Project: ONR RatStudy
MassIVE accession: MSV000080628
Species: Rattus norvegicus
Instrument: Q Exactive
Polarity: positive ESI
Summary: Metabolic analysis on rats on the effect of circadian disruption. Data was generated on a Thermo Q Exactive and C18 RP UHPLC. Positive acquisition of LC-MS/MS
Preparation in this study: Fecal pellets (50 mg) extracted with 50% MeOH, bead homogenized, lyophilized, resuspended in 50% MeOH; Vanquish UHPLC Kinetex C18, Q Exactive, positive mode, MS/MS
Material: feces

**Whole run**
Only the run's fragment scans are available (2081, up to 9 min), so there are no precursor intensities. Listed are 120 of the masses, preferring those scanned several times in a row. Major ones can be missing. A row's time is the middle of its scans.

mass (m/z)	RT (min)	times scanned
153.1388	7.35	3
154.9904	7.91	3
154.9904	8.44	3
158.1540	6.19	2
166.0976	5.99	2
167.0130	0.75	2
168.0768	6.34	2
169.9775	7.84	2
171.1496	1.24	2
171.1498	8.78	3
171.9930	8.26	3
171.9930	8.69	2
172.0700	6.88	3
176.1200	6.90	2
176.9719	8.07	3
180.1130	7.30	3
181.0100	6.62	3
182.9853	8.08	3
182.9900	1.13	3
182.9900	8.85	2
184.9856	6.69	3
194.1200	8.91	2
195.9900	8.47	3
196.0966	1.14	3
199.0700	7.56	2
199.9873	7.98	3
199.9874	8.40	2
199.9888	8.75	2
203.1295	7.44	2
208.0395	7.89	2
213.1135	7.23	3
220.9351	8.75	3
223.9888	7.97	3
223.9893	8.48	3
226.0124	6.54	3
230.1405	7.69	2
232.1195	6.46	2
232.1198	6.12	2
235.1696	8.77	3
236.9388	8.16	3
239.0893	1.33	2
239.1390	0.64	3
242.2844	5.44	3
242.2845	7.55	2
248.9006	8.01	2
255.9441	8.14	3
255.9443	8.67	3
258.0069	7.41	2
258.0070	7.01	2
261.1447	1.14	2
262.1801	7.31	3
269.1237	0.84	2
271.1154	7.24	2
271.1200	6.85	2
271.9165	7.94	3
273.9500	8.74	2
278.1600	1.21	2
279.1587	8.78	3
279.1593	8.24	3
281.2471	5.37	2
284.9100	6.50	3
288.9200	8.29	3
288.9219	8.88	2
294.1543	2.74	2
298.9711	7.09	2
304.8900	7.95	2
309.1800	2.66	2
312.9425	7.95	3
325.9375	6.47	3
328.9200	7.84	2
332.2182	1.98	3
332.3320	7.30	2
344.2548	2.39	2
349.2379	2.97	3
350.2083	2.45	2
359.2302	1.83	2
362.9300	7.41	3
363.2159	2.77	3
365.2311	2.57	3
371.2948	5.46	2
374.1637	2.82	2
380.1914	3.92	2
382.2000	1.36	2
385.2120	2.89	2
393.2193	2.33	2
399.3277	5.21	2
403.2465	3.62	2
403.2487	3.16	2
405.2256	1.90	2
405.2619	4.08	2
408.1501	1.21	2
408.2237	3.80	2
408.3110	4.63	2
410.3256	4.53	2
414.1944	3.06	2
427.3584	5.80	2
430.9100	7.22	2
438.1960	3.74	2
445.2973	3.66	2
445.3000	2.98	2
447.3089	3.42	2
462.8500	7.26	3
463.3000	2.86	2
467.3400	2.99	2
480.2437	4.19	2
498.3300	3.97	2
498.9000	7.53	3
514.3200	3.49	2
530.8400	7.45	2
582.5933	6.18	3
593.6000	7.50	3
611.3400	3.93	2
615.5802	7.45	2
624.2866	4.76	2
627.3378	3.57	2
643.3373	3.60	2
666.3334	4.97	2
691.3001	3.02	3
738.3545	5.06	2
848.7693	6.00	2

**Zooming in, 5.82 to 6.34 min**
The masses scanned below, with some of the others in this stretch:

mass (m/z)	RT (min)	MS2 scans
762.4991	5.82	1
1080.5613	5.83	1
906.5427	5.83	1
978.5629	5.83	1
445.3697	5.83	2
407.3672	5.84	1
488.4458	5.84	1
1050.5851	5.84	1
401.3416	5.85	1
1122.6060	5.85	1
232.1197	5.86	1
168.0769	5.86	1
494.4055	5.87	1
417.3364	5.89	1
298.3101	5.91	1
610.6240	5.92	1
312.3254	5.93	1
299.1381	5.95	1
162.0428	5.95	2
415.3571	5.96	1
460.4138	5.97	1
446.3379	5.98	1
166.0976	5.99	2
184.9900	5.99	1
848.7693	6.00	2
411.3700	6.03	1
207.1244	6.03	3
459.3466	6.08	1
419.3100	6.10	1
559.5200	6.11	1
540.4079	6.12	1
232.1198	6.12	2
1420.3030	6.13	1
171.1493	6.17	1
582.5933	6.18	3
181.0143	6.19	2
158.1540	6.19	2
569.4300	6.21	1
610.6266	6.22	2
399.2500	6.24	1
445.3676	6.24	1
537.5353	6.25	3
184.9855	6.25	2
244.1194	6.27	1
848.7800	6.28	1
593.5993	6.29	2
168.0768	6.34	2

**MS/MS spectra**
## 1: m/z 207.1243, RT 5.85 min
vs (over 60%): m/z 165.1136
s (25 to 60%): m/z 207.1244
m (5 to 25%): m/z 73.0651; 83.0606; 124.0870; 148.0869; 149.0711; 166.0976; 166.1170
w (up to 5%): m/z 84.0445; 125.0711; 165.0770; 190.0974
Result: Likely formula C10H14N4O ([M+H]+, ion C10H15N4O+). Estimated probability 0.79.
Peak formulas, by exact mass: 207.1244: C10H15N4O+ (precursor); 166.0976: C8H12N3O+ loss of C2H3N; 165.1136: C8H13N4+ loss of C2H2O; 149.0711: C8H9N2O+ loss of C2H6N2; 148.0869: C8H10N3+ loss of C2H5NO; 124.0870: C6H10N3+ loss of C4H5NO; 83.0606: C4H7N2+ loss of C6H8N2O; 73.0651: C4H9O+ loss of C6H6N4

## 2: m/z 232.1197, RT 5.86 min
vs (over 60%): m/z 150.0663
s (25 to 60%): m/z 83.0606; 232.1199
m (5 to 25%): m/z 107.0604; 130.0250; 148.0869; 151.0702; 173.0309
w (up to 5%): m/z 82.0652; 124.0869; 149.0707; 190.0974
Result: Likely formula C11H13N5O ([M+H]+, ion C11H14N5O+). Estimated probability 0.83.
Peak formulas, by exact mass: 232.1199: C11H14N5O+ (precursor); 150.0663: C7H8N3O+ loss of C4H6N2; 148.0869: C8H10N3+ loss of C3H4N2O; 107.0604: C6H7N2+ loss of C5H7N3O; 83.0606: C4H7N2+ loss of C7H7N3O

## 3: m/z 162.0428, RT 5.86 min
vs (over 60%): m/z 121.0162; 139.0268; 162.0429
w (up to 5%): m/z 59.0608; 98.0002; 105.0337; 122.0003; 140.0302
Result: Reads as calcium adduct ion (CaC2H10N4O2+). Estimated probability 0.67.

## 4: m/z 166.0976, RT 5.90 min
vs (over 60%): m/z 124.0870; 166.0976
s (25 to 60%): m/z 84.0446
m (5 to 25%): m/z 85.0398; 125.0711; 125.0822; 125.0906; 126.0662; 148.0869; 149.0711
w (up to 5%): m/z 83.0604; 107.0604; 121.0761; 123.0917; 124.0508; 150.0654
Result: Composition C8H12N3O+; not identified further. Estimated probability 1.00.
Peak formulas, by exact mass: 166.0976: C8H12N3O+ (precursor); 150.0654: C7H8N3O+ loss of CH4; 149.0711: C8H9N2O+ loss of NH3; 148.0869: C8H10N3+ loss of H2O; 126.0662: C5H8N3O+ loss of C3H4; 125.0711: C6H9N2O+ loss of C2H3N; 124.0870: C6H10N3+ loss of C2H2O; 124.0508: C5H6N3O+ loss of C3H6; 123.0917: C7H11N2+ loss of HNCO; 85.0398: C3H5N2O+ loss of C5H7N; 84.0446: C4H6NO+ loss of C4H6N2; 83.0604: C4H7N2+ loss of C4H5NO

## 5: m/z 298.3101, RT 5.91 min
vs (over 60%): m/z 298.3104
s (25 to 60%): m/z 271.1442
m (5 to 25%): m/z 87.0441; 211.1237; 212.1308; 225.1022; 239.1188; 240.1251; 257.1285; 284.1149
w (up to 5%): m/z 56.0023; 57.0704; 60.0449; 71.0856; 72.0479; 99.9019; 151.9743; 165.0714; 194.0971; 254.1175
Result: Tentative composition C19H40NO+. This scan alone may not settle the call. Some main peaks are unassigned, so the spectrum may be mixed.

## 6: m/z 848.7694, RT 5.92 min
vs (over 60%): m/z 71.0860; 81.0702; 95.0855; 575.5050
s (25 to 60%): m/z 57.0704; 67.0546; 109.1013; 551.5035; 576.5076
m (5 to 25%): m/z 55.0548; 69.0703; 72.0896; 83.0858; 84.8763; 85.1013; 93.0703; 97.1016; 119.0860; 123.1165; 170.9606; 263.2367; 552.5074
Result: Lipid: TG 50:2 (C53H98O6, [M+NH4]+).
Peak formulas, by exact mass: 575.5050: C37H67O4+; 551.5035: C35H67O4+; 263.2367: C18H31O+; 123.1165: C9H15+; 119.0860: C9H11+; 109.1013: C8H13+; 97.1016: C7H13+; 95.0855: C7H11+; 93.0703: C7H9+; 85.1013: C6H13+; 83.0858: C6H11+; 81.0702: C6H9+; 71.0860: C5H11+; 69.0703: C5H9+; 67.0546: C5H7+; 57.0704: C4H9+; 55.0548: C4H7+

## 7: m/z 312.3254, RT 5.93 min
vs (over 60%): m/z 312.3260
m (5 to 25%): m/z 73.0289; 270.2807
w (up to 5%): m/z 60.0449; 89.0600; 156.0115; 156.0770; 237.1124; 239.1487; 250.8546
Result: Tentative composition C20H42NO+. This scan alone may not settle the call.

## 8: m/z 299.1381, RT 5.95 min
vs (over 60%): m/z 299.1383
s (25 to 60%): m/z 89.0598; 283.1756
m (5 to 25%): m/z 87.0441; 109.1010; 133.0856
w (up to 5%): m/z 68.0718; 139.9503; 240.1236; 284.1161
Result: Likely formula C17H18N2O3 ([M+H]+, ion C17H19N2O3+). This scan alone may not settle the call. Estimated probability 0.82.
Peak formulas, by exact mass: 299.1383: C17H19N2O3+ (precursor); 284.1161: C16H16N2O3+•; 109.1010: C8H13+ loss of C9H6N2O3; 87.0441: C4H7O2+

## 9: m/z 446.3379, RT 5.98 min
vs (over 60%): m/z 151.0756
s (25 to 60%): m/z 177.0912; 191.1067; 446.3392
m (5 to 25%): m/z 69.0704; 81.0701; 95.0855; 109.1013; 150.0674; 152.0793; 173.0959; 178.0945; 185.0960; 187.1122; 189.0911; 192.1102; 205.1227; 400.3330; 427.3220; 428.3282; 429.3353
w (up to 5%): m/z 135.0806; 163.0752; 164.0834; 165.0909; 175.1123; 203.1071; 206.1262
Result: Neutral losses: H2O to 428.3282, CH2O2 to 400.3330. Candidate ion formulas, none certain: C26H44N3O3+ 0.77; C24H49NO4P+ 0.22. Top candidate: [M+H]+ of C26H43N3O3. Assuming C26H44N3O3+: fragment formulas: 428.3282 C26H42N3O2+, 400.3330 C25H42N3O+, 205.1227 C13H17O2+, 203.1071 C13H15O2+, 191.1067 C12H15O2+, 189.0911 C12H13O2+, 187.1122 C13H15O+, 185.0960 C13H13O+, 177.0912 C11H13O2+, 175.1123 C12H15O+, 173.0959 C12H13O+, 165.0909 C10H13O2+, 151.0756 C9H11O2+, 135.0806 C9H11O+, 109.1013 C8H13+, 95.0855 C7H11+, 81.0701 C6H9+, 69.0704 C5H9+. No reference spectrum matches.

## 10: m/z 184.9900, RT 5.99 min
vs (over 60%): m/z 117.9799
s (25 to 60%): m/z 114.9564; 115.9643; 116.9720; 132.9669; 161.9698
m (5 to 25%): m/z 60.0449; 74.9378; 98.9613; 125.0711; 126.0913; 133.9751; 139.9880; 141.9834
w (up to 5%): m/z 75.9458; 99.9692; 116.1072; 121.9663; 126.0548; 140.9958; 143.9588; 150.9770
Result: Likely inorganic or metal-containing ion. Estimated probability 0.80.

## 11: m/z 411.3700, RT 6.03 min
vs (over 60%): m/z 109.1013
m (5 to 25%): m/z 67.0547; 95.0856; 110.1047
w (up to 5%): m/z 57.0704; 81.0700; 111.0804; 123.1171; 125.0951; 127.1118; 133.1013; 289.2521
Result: Fragments with one fitting formula: 109.1013 C8H13+, 95.0856 C7H11+, 67.0547 C5H7+. Candidate ion formulas, none certain: C23H47N4O2+ 0.39. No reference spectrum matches.

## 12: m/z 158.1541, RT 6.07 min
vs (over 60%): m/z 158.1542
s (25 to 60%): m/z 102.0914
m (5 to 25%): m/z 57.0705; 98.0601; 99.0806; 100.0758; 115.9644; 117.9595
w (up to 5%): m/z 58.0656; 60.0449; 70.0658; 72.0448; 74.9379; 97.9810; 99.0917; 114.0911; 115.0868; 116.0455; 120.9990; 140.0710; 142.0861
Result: Likely formula C9H19NO ([M+H]+, ion C9H20NO+). Estimated probability 0.92.
Peak formulas, by exact mass: 158.1542: C9H20NO+ (precursor); 114.0911: C6H12NO+ loss of C3H8; 102.0914: C5H12NO+ loss of C4H8; 100.0758: C5H10NO+ loss of C4H10; 99.0806: C6H11O+ loss of C3H9N; 72.0448: C3H6NO+ loss of C6H14; 60.0449: C2H6NO+ loss of C7H14; 58.0656: C3H8N+ loss of C6H12O; 57.0705: C4H9+ loss of C5H11NO

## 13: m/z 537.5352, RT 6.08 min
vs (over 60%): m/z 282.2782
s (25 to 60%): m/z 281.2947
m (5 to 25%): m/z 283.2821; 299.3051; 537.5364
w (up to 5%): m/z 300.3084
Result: [M+H]+ of C34H68N2O2; a weak lead is N-[2-(hexadecanoylamino)ethyl]hexadecanamide, CCCCCCCCCCCCCCCC(=O)NCCNC(=O)CCCCCCCCCCCCCCC or something close to it. Estimated probability 0.68. Likely class: Fatty Acyls.
Peak formulas, by exact mass: 537.5364: C34H69N2O2+ (precursor); 299.3051: C18H39N2O+; 282.2782: C18H36NO+; 281.2947: C18H37N2+

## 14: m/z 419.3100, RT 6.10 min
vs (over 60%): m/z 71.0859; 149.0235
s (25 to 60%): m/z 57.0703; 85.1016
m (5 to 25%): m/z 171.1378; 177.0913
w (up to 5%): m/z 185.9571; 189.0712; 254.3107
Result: Fragments with one fitting formula: 85.1016 C6H13+, 71.0859 C5H11+, 57.0703 C4H9+. No confident formula. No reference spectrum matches.

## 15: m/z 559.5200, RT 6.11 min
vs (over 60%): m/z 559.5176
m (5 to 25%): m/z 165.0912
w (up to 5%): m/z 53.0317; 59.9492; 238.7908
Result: [M+Na]+ of C34H68N2O2; a weak lead is N-[2-(hexadecanoylamino)ethyl]hexadecanamide, CCCCCCCCCCCCCCCC(=O)NCCNC(=O)CCCCCCCCCCCCCCC or something close to it. Estimated probability 0.62. Likely class: Fatty Acyls. Another ion of the same compound would help confirm this.
Peak formulas, by exact mass: 559.5176: C34H68N2NaO2+ (precursor); 165.0912: C10H13O2+

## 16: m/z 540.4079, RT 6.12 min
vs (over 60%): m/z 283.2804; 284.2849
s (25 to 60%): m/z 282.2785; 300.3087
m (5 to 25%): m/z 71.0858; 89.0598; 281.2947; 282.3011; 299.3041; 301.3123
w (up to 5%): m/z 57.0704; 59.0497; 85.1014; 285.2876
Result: Fragments with one fitting formula: 89.0598 C4H9O2+, 71.0858 C5H11+. No confident formula. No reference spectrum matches.

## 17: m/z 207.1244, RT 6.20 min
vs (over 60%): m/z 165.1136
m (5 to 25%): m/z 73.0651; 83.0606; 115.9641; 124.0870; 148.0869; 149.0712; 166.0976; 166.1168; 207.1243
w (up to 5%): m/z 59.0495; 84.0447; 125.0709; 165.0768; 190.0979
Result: Likely formula C10H14N4O ([M+H]+, ion C10H15N4O+). Estimated probability 0.79.
Peak formulas, by exact mass: 207.1243: C10H15N4O+ (precursor); 166.0976: C8H12N3O+ loss of C2H3N; 165.1136: C8H13N4+ loss of C2H2O; 149.0712: C8H9N2O+ loss of C2H6N2; 148.0869: C8H10N3+ loss of C2H5NO; 124.0870: C6H10N3+ loss of C4H5NO; 83.0606: C4H7N2+ loss of C6H8N2O; 73.0651: C4H9O+ loss of C6H6N4

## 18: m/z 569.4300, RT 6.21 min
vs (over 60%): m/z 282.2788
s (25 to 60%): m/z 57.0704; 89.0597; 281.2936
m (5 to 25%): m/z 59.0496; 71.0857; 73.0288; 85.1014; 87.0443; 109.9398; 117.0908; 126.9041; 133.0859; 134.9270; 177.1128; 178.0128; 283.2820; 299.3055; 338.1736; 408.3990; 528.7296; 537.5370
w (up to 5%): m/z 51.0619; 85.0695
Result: Fragments with one fitting formula: 89.0597 C4H9O2+, 87.0443 C4H7O2+, 85.1014 C6H13+, 73.0288 C3H5O2+, 71.0857 C5H11+, 59.0496 C3H7O+, 57.0704 C4H9+. No confident formula. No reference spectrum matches.

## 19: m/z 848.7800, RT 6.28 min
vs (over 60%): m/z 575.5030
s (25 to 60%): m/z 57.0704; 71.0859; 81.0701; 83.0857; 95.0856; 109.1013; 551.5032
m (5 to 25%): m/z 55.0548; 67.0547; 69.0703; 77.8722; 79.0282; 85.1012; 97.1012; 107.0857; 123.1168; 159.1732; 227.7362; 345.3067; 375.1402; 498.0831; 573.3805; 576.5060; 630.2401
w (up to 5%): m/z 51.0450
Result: Fragments with one fitting formula: 123.1168 C9H15+, 109.1013 C8H13+, 107.0857 C8H11+, 97.1012 C7H13+, 95.0856 C7H11+, 85.1012 C6H13+, 83.0857 C6H11+, 81.0701 C6H9+, 71.0859 C5H11+, 69.0703 C5H9+, 67.0547 C5H7+, 57.0704 C4H9+, 55.0548 C4H7+. No confident formula. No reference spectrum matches.

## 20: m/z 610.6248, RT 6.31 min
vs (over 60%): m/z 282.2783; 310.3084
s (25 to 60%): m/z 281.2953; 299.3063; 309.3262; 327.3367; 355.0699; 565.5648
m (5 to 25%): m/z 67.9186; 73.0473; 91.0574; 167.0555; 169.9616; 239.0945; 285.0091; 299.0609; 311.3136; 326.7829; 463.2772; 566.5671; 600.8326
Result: Composition C38H80N3O2+; not identified further. Another ion of the same compound would help confirm this. Estimated probability 0.96.
Peak formulas, by exact mass: 565.5648: C36H73N2O2+ loss of C2H7N; 327.3367: C20H43N2O+; 309.3262: C20H41N2+; 299.3063: C18H39N2O+; 282.2783: C18H36NO+; 281.2953: C18H37N2+

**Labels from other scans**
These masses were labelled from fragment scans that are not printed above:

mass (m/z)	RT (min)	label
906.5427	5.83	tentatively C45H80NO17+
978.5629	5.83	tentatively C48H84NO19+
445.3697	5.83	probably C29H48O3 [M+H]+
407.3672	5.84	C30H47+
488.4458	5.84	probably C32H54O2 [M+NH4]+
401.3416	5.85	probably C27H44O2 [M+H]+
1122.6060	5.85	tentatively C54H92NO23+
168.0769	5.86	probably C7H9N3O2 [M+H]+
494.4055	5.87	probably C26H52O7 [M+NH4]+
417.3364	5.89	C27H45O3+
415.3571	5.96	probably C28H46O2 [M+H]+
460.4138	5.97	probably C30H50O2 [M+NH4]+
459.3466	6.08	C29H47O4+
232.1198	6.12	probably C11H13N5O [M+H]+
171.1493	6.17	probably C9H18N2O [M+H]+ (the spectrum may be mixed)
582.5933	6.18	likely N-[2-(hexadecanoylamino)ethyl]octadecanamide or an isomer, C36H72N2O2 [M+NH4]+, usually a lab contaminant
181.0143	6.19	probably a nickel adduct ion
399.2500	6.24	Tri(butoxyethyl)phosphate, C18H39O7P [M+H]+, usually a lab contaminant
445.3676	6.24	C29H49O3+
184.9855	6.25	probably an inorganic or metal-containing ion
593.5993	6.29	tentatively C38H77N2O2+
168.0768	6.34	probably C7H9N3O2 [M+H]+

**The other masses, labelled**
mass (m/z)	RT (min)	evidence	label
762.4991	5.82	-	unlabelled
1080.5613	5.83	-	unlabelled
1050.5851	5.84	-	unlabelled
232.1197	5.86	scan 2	probably C11H13N5O [M+H]+
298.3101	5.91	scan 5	tentatively C19H40NO+ (the spectrum may be mixed)
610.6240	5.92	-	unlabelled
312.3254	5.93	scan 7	tentatively C20H42NO+
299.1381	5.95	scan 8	probably C17H18N2O3 [M+H]+
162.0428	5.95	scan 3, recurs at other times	probably a calcium adduct ion (perhaps background, or a peak's tail)
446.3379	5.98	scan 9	unlabelled
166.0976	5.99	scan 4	C8H12N3O+
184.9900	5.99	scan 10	probably an inorganic or metal-containing ion
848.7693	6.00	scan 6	TG 50:2, C53H98O6 [M+NH4]+
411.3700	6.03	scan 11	unlabelled
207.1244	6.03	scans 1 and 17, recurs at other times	probably C10H14N4O [M+H]+ (perhaps background, or a peak's tail)
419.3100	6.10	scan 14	unlabelled
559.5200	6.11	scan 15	tentatively N-[2-(hexadecanoylamino)ethyl]hexadecanamide or an isomer, C34H68N2O2 [M+Na]+, usually a lab contaminant
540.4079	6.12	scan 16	unlabelled
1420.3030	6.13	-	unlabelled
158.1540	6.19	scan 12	probably C9H19NO [M+H]+
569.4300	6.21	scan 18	unlabelled
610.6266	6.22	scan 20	probably C38H80N3O2+
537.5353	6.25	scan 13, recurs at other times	tentatively N-[2-(hexadecanoylamino)ethyl]hexadecanamide or an isomer, C34H68N2O2 [M+H]+, usually a lab contaminant (perhaps background, or a peak's tail)
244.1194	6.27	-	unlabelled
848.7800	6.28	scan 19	unlabelled